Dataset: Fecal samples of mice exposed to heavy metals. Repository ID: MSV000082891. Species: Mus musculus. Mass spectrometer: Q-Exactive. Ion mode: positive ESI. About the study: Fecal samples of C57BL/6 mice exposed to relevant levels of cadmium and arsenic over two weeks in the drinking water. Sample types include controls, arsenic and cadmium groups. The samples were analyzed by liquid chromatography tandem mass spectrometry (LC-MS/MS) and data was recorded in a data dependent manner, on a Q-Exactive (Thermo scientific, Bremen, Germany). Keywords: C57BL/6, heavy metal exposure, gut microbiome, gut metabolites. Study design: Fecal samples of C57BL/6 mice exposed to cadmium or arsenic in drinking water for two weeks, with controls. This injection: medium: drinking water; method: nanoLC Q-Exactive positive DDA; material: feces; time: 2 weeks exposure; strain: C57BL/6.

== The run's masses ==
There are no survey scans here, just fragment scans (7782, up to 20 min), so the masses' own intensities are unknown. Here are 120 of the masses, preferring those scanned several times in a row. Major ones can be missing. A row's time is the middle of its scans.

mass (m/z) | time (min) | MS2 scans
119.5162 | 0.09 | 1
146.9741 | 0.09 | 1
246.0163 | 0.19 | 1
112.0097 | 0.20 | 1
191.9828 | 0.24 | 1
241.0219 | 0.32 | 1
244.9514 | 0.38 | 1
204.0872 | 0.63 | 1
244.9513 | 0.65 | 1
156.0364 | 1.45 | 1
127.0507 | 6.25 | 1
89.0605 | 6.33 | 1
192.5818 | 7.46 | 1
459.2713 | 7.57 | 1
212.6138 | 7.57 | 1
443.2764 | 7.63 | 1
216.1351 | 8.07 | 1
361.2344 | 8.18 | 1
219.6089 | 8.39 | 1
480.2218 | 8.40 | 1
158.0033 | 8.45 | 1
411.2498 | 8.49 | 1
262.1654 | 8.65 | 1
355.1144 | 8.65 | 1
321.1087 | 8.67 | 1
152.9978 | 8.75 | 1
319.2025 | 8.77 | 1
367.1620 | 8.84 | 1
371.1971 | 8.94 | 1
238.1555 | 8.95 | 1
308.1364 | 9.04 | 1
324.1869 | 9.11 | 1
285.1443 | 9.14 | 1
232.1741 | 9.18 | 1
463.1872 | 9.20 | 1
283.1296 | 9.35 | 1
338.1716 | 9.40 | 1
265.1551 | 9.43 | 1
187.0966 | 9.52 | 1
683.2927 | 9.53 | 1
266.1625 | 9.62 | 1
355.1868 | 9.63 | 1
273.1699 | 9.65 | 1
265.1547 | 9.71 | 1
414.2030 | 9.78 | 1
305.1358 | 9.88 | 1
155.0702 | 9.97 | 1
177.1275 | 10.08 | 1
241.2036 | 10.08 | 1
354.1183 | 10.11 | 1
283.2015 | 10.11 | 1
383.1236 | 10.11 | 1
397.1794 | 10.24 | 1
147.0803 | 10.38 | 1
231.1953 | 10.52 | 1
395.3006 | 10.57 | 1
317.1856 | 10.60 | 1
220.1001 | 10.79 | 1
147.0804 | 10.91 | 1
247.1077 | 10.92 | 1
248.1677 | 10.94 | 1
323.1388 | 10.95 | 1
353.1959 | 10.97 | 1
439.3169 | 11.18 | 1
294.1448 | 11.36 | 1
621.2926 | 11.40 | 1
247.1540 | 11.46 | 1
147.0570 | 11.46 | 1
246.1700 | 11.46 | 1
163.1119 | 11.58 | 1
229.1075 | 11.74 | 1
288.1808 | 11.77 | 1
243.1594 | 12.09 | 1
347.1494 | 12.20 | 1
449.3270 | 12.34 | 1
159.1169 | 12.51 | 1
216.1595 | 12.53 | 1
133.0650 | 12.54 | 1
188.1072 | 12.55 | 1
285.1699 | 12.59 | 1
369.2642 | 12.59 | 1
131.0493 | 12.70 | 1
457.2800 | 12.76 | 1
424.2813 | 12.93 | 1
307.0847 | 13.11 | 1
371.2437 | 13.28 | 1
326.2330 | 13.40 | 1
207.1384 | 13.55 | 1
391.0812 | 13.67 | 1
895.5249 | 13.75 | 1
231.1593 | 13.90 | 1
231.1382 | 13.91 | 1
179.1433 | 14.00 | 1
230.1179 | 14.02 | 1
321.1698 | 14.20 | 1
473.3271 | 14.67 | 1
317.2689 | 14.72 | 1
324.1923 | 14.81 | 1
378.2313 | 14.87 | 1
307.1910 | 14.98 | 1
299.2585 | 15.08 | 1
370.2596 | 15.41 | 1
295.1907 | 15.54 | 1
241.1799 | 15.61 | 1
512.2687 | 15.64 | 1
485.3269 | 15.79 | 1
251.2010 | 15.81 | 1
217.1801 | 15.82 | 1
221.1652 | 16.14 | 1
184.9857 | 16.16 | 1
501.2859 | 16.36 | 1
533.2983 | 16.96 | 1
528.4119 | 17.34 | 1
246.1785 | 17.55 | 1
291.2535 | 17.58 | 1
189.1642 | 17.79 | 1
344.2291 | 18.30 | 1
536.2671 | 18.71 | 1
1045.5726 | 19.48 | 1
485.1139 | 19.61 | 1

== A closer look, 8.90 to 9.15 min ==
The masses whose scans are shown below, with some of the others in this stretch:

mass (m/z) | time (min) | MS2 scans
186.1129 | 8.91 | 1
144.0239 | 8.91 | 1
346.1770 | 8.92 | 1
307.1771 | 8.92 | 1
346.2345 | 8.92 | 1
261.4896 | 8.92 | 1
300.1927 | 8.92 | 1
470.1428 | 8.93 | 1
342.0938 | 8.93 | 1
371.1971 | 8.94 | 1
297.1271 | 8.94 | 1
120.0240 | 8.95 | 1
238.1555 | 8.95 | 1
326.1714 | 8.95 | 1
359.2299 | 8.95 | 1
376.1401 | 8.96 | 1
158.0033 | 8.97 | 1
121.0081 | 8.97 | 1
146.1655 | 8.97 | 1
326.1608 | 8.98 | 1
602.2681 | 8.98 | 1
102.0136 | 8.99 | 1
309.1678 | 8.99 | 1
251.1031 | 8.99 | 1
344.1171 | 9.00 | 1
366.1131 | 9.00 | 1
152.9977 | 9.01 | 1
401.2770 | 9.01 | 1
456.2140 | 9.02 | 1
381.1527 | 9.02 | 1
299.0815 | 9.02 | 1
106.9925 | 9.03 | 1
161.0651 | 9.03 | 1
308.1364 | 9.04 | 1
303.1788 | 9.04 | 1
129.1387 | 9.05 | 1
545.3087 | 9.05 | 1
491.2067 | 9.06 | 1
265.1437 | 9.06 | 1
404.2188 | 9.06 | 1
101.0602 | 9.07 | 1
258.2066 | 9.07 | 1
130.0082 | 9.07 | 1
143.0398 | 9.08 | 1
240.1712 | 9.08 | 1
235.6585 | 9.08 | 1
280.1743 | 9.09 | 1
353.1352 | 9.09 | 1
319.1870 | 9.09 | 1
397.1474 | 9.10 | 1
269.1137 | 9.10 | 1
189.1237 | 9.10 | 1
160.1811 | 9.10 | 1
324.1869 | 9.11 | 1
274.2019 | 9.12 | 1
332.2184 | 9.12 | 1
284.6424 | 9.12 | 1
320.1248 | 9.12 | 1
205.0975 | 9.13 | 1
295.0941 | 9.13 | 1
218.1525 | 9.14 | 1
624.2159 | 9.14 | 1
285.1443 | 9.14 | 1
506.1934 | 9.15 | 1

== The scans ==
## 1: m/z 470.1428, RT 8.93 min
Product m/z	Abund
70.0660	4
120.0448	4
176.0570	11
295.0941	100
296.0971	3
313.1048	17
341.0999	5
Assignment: Likely formula C20H19N7O7 ([M+H]+, ion C20H20N7O7+). (p = 0.98).
Structure candidates for C20H19N7O7 [M+H]+, most likely first: N=c1nc(O)c2nc(CN(C=O)c3ccc(C(=O)NC(CCC(=O)O)C(=O)O)cc3)cnc2[nH]1, p=0.45; something else, p=0.55
Assigned peaks: 341.0999: C15H13N6O4+ loss of C5H7NO3; 120.0448: C7H6NO+; 70.0660: C4H8N+

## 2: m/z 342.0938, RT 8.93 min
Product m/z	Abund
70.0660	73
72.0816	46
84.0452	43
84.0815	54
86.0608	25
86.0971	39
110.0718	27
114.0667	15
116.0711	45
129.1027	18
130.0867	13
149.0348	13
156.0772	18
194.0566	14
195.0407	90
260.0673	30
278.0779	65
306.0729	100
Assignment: Ion formula probably C13H16N3O8+. (p = 0.63).
Assigned peaks: 306.0729: C13H12N3O6+ loss of 2 H2O; 278.0779: C12H12N3O5+ loss of CH2O2 + H2O; 260.0673: C12H10N3O4+; 195.0407: C8H7N2O4+ loss of C5H9NO4; 194.0566: C8H8N3O3+ loss of C5H8O5; 156.0772: C6H10N3O2+ loss of C7H6O6; 149.0348: C7H5N2O2+ loss of C6H11NO6; 130.0867: C6H12NO2+; 116.0711: C5H10NO2+; 114.0667: C4H8N3O+; 110.0718: C5H8N3+; 86.0971: C5H12N+; 86.0608: C4H8NO+; 84.0815: C5H10N+; 84.0452: C4H6NO+; 72.0816: C4H10N+; 70.0660: C4H8N+

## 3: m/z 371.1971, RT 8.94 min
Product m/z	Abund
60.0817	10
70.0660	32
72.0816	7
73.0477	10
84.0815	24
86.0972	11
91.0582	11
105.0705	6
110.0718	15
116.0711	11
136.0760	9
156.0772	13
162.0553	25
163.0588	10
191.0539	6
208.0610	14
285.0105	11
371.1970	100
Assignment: Likely formula C21H27N2O4 ([M]+, ion C21H27N2O4+). (p = 0.76).
Structure candidates for C21H27N2O4 [M]+, most likely first: C[N+](C)(C)C(Cc1ccccc1)C(=O)NC(Cc1ccc(O)cc1)C(=O)O (in silico), p=0.19; something else, p=0.81
Assigned peaks: 371.1970: C21H27N2O4+ (precursor); 208.0610: C10H10NO4+ loss of C11H17N; 162.0553: C9H8NO2+; 136.0760: C8H10NO+; 116.0711: C5H10NO2+; 105.0705: C8H9+; 86.0972: C5H12N+; 84.0815: C5H10N+; 72.0816: C4H10N+; 70.0660: C4H8N+; 60.0817: C3H10N+

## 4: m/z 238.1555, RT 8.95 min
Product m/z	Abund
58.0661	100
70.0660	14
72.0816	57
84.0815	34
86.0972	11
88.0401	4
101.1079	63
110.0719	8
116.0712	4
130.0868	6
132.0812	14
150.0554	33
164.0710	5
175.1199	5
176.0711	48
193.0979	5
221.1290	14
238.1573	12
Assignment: The ion is C12H20N3O2+. (p = 0.95).
Assigned peaks: 238.1573: C12H20N3O2+ (precursor); 221.1290: C12H17N2O2+ loss of NH3; 193.0979: C10H13N2O2+ loss of C2H7N; 164.0710: C9H10NO2+ loss of C3H10N2; 150.0554: C8H8NO2+ loss of C4H12N2; 132.0812: C9H10N+ loss of C3H10N2O2; 130.0868: C6H12NO2+ loss of C6H8N2; 116.0712: C5H10NO2+ loss of C7H10N2; 110.0719: C5H8N3+ loss of C7H12O2; 101.1079: C5H13N2+ loss of C7H7NO2; 88.0401: C3H6NO2+ loss of C9H14N2; 86.0972: C5H12N+ loss of C7H8N2O2; 84.0815: C5H10N+ loss of C7H10N2O2; 72.0816: C4H10N+ loss of C8H10N2O2; 70.0660: C4H8N+ loss of C8H12N2O2; 58.0661: C3H8N+ loss of C9H12N2O2

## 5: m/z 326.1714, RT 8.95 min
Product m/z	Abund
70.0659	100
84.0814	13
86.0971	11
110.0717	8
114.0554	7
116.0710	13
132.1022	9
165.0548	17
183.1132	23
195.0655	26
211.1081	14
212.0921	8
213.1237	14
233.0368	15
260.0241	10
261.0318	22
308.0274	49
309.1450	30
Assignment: Likely formula C15H23N3O5 ([M+H]+, ion C15H24N3O5+). (p = 0.96).
Assigned peaks: 309.1450: C15H21N2O5+ loss of NH3; 213.1237: C10H17N2O3+ loss of C5H7NO2; 212.0921: C10H14NO4+ loss of C5H10N2O; 211.1081: C10H15N2O3+ loss of C5H9NO2; 195.0655: C10H11O4+ loss of C5H13N3O; 183.1132: C9H15N2O2+ loss of C6H9NO3; 165.0548: C9H9O3+ loss of C6H15N3O2; 132.1022: C6H14NO2+ loss of C9H10N2O3; 116.0710: C5H10NO2+; 114.0554: C5H8NO2+; 110.0717: C5H8N3+; 86.0971: C5H12N+; 84.0814: C5H10N+; 70.0659: C4H8N+

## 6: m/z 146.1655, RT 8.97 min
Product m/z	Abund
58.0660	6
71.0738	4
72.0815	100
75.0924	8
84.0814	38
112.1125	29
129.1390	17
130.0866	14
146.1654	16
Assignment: Level 2: spermidine | C7H19N3 | [M+H]+ | NCCCCNCCCN. (Organonitrogen compounds).
Assigned peaks: 146.1654: C7H20N3+ (precursor); 129.1390: C7H17N2+ loss of NH3; 75.0924: C3H11N2+ loss of C4H9N; 72.0815: C4H10N+ loss of C3H10N2; 58.0660: C3H8N+ loss of C4H12N2

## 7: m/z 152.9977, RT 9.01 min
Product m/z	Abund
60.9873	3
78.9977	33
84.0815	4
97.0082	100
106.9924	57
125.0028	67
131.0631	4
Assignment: Likely metal adduct ion. (p = 0.77)

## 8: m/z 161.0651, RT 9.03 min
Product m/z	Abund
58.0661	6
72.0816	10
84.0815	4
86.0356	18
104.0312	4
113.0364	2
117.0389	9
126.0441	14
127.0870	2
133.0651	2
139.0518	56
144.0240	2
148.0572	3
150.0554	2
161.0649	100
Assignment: No confident match or formula.

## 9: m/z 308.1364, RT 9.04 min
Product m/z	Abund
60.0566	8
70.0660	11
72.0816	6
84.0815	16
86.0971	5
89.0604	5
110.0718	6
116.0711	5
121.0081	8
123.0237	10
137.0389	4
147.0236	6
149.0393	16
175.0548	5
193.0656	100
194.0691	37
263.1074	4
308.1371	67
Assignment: Small ions: 110.0718 C5H8N3+, 89.0604 C4H9O2+, 86.0971 C5H12N+, 84.0815 C5H10N+, 72.0816 C4H10N+, 70.0660 C4H8N+.

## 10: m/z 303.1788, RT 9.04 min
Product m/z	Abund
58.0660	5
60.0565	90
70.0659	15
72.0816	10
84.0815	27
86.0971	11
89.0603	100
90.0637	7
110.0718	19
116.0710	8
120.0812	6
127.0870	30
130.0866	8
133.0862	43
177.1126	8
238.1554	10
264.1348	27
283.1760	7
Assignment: Ranked ion formulas (unconfirmed): C11H23N6O4+ 0.44. Small ions: 127.0870 C6H11N2O+, 120.0812 C8H10N+, 116.0710 C5H10NO2+, 110.0718 C5H8N3+, 89.0603 C4H9O2+, 86.0971 C5H12N+, 84.0815 C5H10N+, 72.0816 C4H10N+, 70.0659 C4H8N+, 58.0660 C3H8N+.

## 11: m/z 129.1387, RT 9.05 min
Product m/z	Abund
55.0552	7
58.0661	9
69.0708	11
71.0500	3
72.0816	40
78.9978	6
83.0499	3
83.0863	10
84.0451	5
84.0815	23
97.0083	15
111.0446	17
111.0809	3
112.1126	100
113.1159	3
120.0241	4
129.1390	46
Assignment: Elutes with scan 6, and the two masses fit one molecule, C7H19N3, as [M+H]+ there and [M+H-NH3]+ here. So this ion is probably C7H17N2+.
Assigned peaks: 129.1390: C7H17N2+ (precursor); 112.1126: C7H14N+ loss of NH3; 84.0815: C5H10N+ loss of C2H7N; 83.0863: C6H11+ loss of CH6N2; 72.0816: C4H10N+ loss of C3H7N; 69.0708: C5H9+ loss of C2H8N2; 58.0661: C3H8N+ loss of C4H9N; 55.0552: C4H7+ loss of C3H10N2

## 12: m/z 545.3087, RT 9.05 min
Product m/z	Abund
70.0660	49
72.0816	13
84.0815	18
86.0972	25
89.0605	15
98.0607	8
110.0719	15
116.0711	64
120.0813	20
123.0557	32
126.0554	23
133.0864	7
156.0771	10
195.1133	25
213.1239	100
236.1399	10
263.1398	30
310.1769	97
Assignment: Ion formula probably C27H41N6O6+. (p = 0.64).
Assigned peaks: 310.1769: C15H24N3O4+; 263.1398: C14H19N2O3+; 236.1399: C12H18N3O2+; 213.1239: C10H17N2O3+; 195.1133: C10H15N2O2+; 156.0771: C6H10N3O2+; 126.0554: C6H8NO2+; 123.0557: C6H7N2O+; 120.0813: C8H10N+; 116.0711: C5H10NO2+; 110.0719: C5H8N3+; 98.0607: C5H8NO+; 86.0972: C5H12N+; 84.0815: C5H10N+; 72.0816: C4H10N+; 70.0660: C4H8N+

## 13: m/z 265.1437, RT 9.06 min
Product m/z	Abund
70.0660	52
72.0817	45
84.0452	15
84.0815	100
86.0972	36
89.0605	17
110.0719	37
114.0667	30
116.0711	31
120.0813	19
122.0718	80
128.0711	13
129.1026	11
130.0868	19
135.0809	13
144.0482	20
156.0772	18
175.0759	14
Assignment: Small ions: 135.0809 C9H11O+, 130.0868 C6H12NO2+, 129.1026 C6H13N2O+, 128.0711 C6H10NO2+, 122.0718 C6H8N3+, 120.0813 C8H10N+, 116.0711 C5H10NO2+, 114.0667 C4H8N3O+, 110.0719 C5H8N3+, 89.0605 C4H9O2+, 86.0972 C5H12N+, 84.0815 C5H10N+, 84.0452 C4H6NO+, 72.0817 C4H10N+, 70.0660 C4H8N+.

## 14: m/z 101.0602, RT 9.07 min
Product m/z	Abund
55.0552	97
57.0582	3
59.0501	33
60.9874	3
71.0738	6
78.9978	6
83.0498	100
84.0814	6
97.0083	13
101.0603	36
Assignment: Likely formula C5H8O2 ([M+H]+, ion C5H9O2+). (p = 0.94). Likely class: Lactones.
Structure candidates for C5H8O2 [M+H]+, most likely first: 5-valerolactone, O=C1CCCCO1, p=0.23; pent-2-enoic acid, CCC=CC(=O)O, p=0.09; 4-ethyloxetan-2-one, CCC1CC(=O)O1, p=0.05; something else, p=0.63
Assigned peaks: 101.0603: C5H9O2+ (precursor); 83.0498: C5H7O+ loss of H2O; 59.0501: C3H7O+ loss of C2H2O; 55.0552: C4H7+ loss of CH2O2

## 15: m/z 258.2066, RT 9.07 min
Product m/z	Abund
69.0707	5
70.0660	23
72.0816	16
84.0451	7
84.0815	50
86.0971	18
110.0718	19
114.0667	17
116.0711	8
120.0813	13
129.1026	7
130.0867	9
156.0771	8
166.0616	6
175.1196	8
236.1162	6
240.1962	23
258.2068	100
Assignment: The ion is C14H28NO3+. (p = 0.99).
Assigned peaks: 258.2068: C14H28NO3+ (precursor); 240.1962: C14H26NO2+ loss of H2O; 130.0867: C6H12NO2+ loss of C8H16O; 120.0813: C8H10N+; 116.0711: C5H10NO2+ loss of C9H18O; 86.0971: C5H12N+ loss of C9H16O3; 84.0815: C5H10N+ loss of C9H18O3; 84.0451: C4H6NO+ loss of C10H22O2; 72.0816: C4H10N+ loss of C10H18O3; 70.0660: C4H8N+ loss of C10H20O3; 69.0707: C5H9+ loss of C9H19NO3

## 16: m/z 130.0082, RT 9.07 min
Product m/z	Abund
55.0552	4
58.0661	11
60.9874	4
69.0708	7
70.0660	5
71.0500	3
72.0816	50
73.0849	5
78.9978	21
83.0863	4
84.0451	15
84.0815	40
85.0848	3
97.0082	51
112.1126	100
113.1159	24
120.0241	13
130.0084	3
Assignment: Unknown.

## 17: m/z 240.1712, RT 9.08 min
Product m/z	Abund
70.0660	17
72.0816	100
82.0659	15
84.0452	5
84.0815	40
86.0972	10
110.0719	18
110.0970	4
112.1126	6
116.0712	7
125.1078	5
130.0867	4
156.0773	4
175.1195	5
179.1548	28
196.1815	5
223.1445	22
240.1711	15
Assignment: The ion is C12H22N3O2+. (p = 0.96).
Assigned peaks: 240.1711: C12H22N3O2+ (precursor); 223.1445: C12H19N2O2+ loss of NH3; 196.1815: C11H22N3+ loss of CO2; 179.1548: C11H19N2+ loss of CH3NO2; 156.0773: C6H10N3O2+ loss of C6H12; 130.0867: C6H12NO2+ loss of C6H10N2; 125.1078: C7H13N2+ loss of C5H9NO2; 116.0712: C5H10NO2+ loss of C7H12N2; 112.1126: C7H14N+ loss of C5H8N2O2; 110.0970: C7H12N+ loss of C5H10N2O2; 110.0719: C5H8N3+ loss of C7H14O2; 86.0972: C5H12N+ loss of C7H10N2O2; 84.0815: C5H10N+ loss of C7H12N2O2; 84.0452: C4H6NO+ loss of C8H16N2O; 82.0659: C5H8N+ loss of C7H14N2O2; 72.0816: C4H10N+ loss of C8H12N2O2; 70.0660: C4H8N+ loss of C8H14N2O2

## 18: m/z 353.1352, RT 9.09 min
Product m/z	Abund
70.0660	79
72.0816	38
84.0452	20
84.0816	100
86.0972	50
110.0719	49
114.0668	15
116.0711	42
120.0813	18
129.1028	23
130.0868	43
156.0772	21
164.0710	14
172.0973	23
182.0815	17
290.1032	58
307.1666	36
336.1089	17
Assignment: Ion formula probably C16H21N2O7+. This scan alone may not settle the call. (p = 0.89).
Assigned peaks: 336.1089: C16H18NO7+ loss of NH3; 290.1032: C15H16NO5+ loss of CH5NO2; 182.0815: C9H12NO3+ loss of C7H9NO4; 172.0973: C8H14NO3+ loss of C8H7NO4; 164.0710: C9H10NO2+ loss of C7H11NO5; 130.0868: C6H12NO2+; 129.1028: C6H13N2O+; 120.0813: C8H10N+; 116.0711: C5H10NO2+; 86.0972: C5H12N+; 84.0816: C5H10N+; 84.0452: C4H6NO+; 72.0816: C4H10N+; 70.0660: C4H8N+

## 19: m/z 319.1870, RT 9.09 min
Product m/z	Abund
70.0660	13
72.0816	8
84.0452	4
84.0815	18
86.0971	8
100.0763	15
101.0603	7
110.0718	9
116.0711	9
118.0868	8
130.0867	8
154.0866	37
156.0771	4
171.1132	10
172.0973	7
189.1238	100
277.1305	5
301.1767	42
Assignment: Likely formula C14H26N2O6 ([M+H]+, ion C14H27N2O6+). (p = 0.98).
Structure candidates for C14H26N2O6 [M+H]+, most likely first: CC(C)(CO)C(O)C(=O)NCCC(=O)NCCCCC(=O)O (in silico), p=0.11; something else, p=0.89
Assigned peaks: 301.1767: C14H25N2O5+ loss of H2O; 189.1238: C8H17N2O3+ loss of C6H10O3; 172.0973: C8H14NO3+ loss of C6H13NO3; 171.1132: C8H15N2O2+ loss of C6H12O4; 154.0866: C8H12NO2+ loss of C6H15NO4; 130.0867: C6H12NO2+ loss of C8H15NO4; 118.0868: C5H12NO2+; 116.0711: C5H10NO2+; 101.0603: C5H9O2+; 100.0763: C5H10NO+; 86.0971: C5H12N+; 84.0815: C5H10N+; 84.0452: C4H6NO+; 72.0816: C4H10N+; 70.0660: C4H8N+

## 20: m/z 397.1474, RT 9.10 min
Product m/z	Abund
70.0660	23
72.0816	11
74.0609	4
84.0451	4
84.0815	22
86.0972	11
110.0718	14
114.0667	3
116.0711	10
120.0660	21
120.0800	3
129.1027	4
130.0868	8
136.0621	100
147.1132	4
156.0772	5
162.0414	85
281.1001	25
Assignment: Likely formula C15H20N6O7 ([M+H]+, ion C15H21N6O7+). (p = 0.99). Likely class: Purine nucleosides.
Structure candidates for C15H20N6O7 [M+H]+, most likely first: CC(O)C(NC(=O)Nc1ncnc2c1ncn2C1CC(O)C(CO)O1)C(=O)O (in silico), p=0.22; something else, p=0.78
Assigned peaks: 281.1001: C10H13N6O4+ loss of C5H8O3; 156.0772: C6H10N3O2+; 136.0621: C5H6N5+; 130.0868: C6H12NO2+; 129.1027: C6H13N2O+; 120.0660: C4H10NO3+; 116.0711: C5H10NO2+; 110.0718: C5H8N3+; 86.0972: C5H12N+; 84.0815: C5H10N+; 84.0451: C4H6NO+; 72.0816: C4H10N+; 70.0660: C4H8N+

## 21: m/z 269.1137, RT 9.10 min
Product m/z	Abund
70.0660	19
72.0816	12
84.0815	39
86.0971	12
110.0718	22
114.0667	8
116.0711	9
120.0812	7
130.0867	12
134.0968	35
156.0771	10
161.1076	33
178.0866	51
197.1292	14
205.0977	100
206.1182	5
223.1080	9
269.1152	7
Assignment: Likely formula C12H16N2O5 ([M+H]+, ion C12H17N2O5+). (p = 0.93). Likely class: Carboxylic acids and derivatives.
Structure candidates for C12H16N2O5 [M+H]+, most likely first: NC(CCCCn1c(C=O)ccc1C(=O)O)C(=O)O (in silico), p=0.18; something else, p=0.82
Assigned peaks: 269.1152: C12H17N2O5+ (precursor); 223.1080: C11H15N2O3+ loss of CH2O2; 205.0977: C11H13N2O2+ loss of CH2O2 + H2O; 197.1292: C10H17N2O2+ loss of C2O3; 178.0866: C10H12NO2+ loss of C2H5NO3; 161.1076: C10H13N2+ loss of C2H4O5; 134.0968: C9H12N+ loss of C3H5NO5; 130.0867: C6H12NO2+ loss of C6H5NO3; 120.0812: C8H10N+ loss of C4H7NO5; 116.0711: C5H10NO2+ loss of C7H7NO3; 86.0971: C5H12N+ loss of C7H5NO5; 84.0815: C5H10N+ loss of C7H7NO5; 72.0816: C4H10N+ loss of C8H7NO5; 70.0660: C4H8N+ loss of C8H9NO5

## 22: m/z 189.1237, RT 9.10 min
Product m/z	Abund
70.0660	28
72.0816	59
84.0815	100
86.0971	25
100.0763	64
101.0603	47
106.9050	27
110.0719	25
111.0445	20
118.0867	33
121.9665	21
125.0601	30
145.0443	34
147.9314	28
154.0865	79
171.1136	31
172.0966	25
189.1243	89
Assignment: Likely formula C8H16N2O3 ([M+H]+, ion C8H17N2O3+). (p = 0.80).
Assigned peaks: 189.1243: C8H17N2O3+ (precursor); 172.0966: C8H14NO3+ loss of NH3; 171.1136: C8H15N2O2+ loss of H2O; 154.0865: C8H12NO2+ loss of H2O + NH3; 125.0601: C7H9O2+; 118.0867: C5H12NO2+ loss of C3H5NO; 111.0445: C6H7O2+; 101.0603: C5H9O2+ loss of C3H8N2O; 100.0763: C5H10NO+ loss of C3H7NO2; 86.0971: C5H12N+ loss of C3H5NO3; 84.0815: C5H10N+ loss of C3H7NO3; 72.0816: C4H10N+ loss of C4H7NO3; 70.0660: C4H8N+ loss of C4H9NO3

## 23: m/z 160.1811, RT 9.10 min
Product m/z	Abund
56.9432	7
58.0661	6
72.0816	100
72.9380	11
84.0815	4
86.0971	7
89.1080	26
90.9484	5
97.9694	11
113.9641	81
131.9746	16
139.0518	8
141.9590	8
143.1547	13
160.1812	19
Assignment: The ion is C8H22N3+. (p = 1.00). Likely class: Organonitrogen compounds.
Assigned peaks: 160.1812: C8H22N3+ (precursor); 143.1547: C8H19N2+ loss of NH3; 89.1080: C4H13N2+ loss of C4H9N; 86.0971: C5H12N+ loss of C3H10N2; 84.0815: C5H10N+; 72.0816: C4H10N+ loss of C4H12N2; 58.0661: C3H8N+ loss of C5H14N2

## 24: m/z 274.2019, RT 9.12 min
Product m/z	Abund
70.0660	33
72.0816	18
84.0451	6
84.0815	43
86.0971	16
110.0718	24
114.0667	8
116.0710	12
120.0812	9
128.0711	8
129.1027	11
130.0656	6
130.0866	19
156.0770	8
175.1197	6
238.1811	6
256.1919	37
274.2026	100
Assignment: Likely formula C14H27NO4 ([M+H]+, ion C14H28NO4+). (p = 0.79).
Structure candidates for C14H27NO4 [M+H]+, most likely first: 2-(nonylamino)pentanedioic acid, CCCCCCCCCNC(CCC(=O)O)C(=O)O, p=0.11; something else, p=0.89
Assigned peaks: 274.2026: C14H28NO4+ (precursor); 256.1919: C14H26NO3+ loss of H2O; 238.1811: C14H24NO2+ loss of 2 H2O; 130.0866: C6H12NO2+ loss of C8H16O2; 130.0656: C9H8N+; 128.0711: C6H10NO2+ loss of C8H18O2; 120.0812: C8H10N+; 116.0710: C5H10NO2+ loss of C9H18O2; 86.0971: C5H12N+ loss of C9H16O4; 84.0815: C5H10N+ loss of C9H18O4; 84.0451: C4H6NO+ loss of C10H22O3; 72.0816: C4H10N+; 70.0660: C4H8N+

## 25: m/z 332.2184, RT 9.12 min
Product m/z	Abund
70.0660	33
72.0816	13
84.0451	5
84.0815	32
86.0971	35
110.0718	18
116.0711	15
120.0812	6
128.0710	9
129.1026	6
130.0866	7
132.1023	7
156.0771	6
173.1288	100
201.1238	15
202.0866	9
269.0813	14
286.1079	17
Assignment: Likely formula C15H29N3O5 ([M+H]+, ion C15H30N3O5+). (p = 0.93). Likely class: Carboxylic acids and derivatives.
Structure candidates for C15H29N3O5 [M+H]+, most likely first: Ser-Ile-Ile, CCC(C)C(NC(=O)C(NC(=O)C(N)CO)C(C)CC)C(=O)O, p=0.06; Ser-Leu-Leu, CC(C)CC(NC(=O)C(CC(C)C)NC(=O)C(N)CO)C(=O)O, p=0.05; Ser-Leu-Ile, CCC(C)C(NC(=O)C(CC(C)C)NC(=O)C(N)CO)C(=O)O, p=0.04; something else, p=0.85
Assigned peaks: 201.1238: C9H17N2O3+ loss of C6H13NO2; 173.1288: C8H17N2O2+ loss of C7H13NO3; 156.0771: C6H10N3O2+ loss of C9H20O3; 132.1023: C6H14NO2+; 130.0866: C6H12NO2+; 129.1026: C6H13N2O+; 128.0710: C6H10NO2+; 120.0812: C8H10N+; 116.0711: C5H10NO2+; 110.0718: C5H8N3+; 86.0971: C5H12N+; 84.0815: C5H10N+; 84.0451: C4H6NO+; 72.0816: C4H10N+; 70.0660: C4H8N+

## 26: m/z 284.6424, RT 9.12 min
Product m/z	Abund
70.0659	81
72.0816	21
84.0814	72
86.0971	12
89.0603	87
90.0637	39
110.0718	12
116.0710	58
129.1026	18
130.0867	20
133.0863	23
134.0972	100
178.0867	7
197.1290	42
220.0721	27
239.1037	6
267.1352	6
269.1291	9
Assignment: Small ions: 84.0814 C5H10N+, 72.0816 C4H10N+, 70.0659 C4H8N+.

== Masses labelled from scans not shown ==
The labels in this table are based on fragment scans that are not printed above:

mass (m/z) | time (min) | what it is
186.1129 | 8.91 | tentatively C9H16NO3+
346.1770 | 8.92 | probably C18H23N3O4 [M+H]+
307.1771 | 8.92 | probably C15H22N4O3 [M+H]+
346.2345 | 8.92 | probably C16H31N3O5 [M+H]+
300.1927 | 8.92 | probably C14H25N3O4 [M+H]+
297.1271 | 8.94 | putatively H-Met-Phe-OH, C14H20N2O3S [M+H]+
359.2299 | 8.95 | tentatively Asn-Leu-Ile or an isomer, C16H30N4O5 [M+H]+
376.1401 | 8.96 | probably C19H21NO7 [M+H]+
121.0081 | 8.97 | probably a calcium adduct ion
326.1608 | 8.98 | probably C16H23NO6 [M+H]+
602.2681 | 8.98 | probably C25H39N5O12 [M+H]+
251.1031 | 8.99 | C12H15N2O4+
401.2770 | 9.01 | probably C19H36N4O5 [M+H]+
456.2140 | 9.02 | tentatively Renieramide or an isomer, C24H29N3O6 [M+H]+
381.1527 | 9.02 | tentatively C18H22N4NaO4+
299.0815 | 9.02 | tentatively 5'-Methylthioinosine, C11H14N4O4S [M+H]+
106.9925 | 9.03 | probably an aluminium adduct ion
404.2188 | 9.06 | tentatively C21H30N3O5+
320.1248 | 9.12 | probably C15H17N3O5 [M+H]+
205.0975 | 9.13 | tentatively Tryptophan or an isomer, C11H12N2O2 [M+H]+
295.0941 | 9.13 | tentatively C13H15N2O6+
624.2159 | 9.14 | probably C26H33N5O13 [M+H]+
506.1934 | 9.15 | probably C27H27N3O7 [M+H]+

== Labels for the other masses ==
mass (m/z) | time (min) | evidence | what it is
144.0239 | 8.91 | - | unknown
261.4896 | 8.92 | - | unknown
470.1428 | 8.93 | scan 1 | probably C20H19N7O7 [M+H]+
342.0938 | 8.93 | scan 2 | tentatively C13H16N3O8+
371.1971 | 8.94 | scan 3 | probably C21H27N2O4 [M]+
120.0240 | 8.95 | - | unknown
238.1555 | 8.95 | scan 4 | C12H20N3O2+
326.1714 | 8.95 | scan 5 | probably C15H23N3O5 [M+H]+
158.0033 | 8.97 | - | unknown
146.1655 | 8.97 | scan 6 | putatively spermidine, C7H19N3 [M+H]+
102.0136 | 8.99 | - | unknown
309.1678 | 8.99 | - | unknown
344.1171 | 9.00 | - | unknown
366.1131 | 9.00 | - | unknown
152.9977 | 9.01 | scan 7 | probably a metal adduct ion
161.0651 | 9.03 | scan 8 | unknown
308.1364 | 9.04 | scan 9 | unknown
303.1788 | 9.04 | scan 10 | unknown
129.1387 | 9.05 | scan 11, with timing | probably [M+H-NH3]+ of the molecule that gives 146.1655 (putatively spermidine)
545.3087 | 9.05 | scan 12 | tentatively C27H41N6O6+
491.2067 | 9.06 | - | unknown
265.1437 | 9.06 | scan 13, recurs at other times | unknown (perhaps background, or a peak's tail)
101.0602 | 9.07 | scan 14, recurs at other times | probably C5H8O2 [M+H]+ (perhaps background, or a peak's tail)
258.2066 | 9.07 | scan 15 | C14H28NO3+
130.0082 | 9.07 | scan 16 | unknown
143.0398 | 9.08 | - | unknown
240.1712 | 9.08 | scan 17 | C12H22N3O2+
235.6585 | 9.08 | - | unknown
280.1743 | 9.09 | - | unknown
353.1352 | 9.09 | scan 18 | tentatively C16H21N2O7+
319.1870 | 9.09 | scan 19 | probably C14H26N2O6 [M+H]+
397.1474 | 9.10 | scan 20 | probably C15H20N6O7 [M+H]+
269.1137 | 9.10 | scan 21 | probably C12H16N2O5 [M+H]+
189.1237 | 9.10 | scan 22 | probably C8H16N2O3 [M+H]+
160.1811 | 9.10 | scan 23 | C8H22N3+
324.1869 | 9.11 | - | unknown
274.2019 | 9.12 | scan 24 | probably C14H27NO4 [M+H]+
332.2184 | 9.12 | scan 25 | probably C15H29N3O5 [M+H]+
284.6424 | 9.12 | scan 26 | unknown
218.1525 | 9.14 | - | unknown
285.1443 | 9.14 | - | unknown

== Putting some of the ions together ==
- At 8.97 min, 2 masses probably come from one molecule, putatively spermidine (C7H19N3): 146.1655 [M+H]+ and 129.1387 [M+H-NH3]+.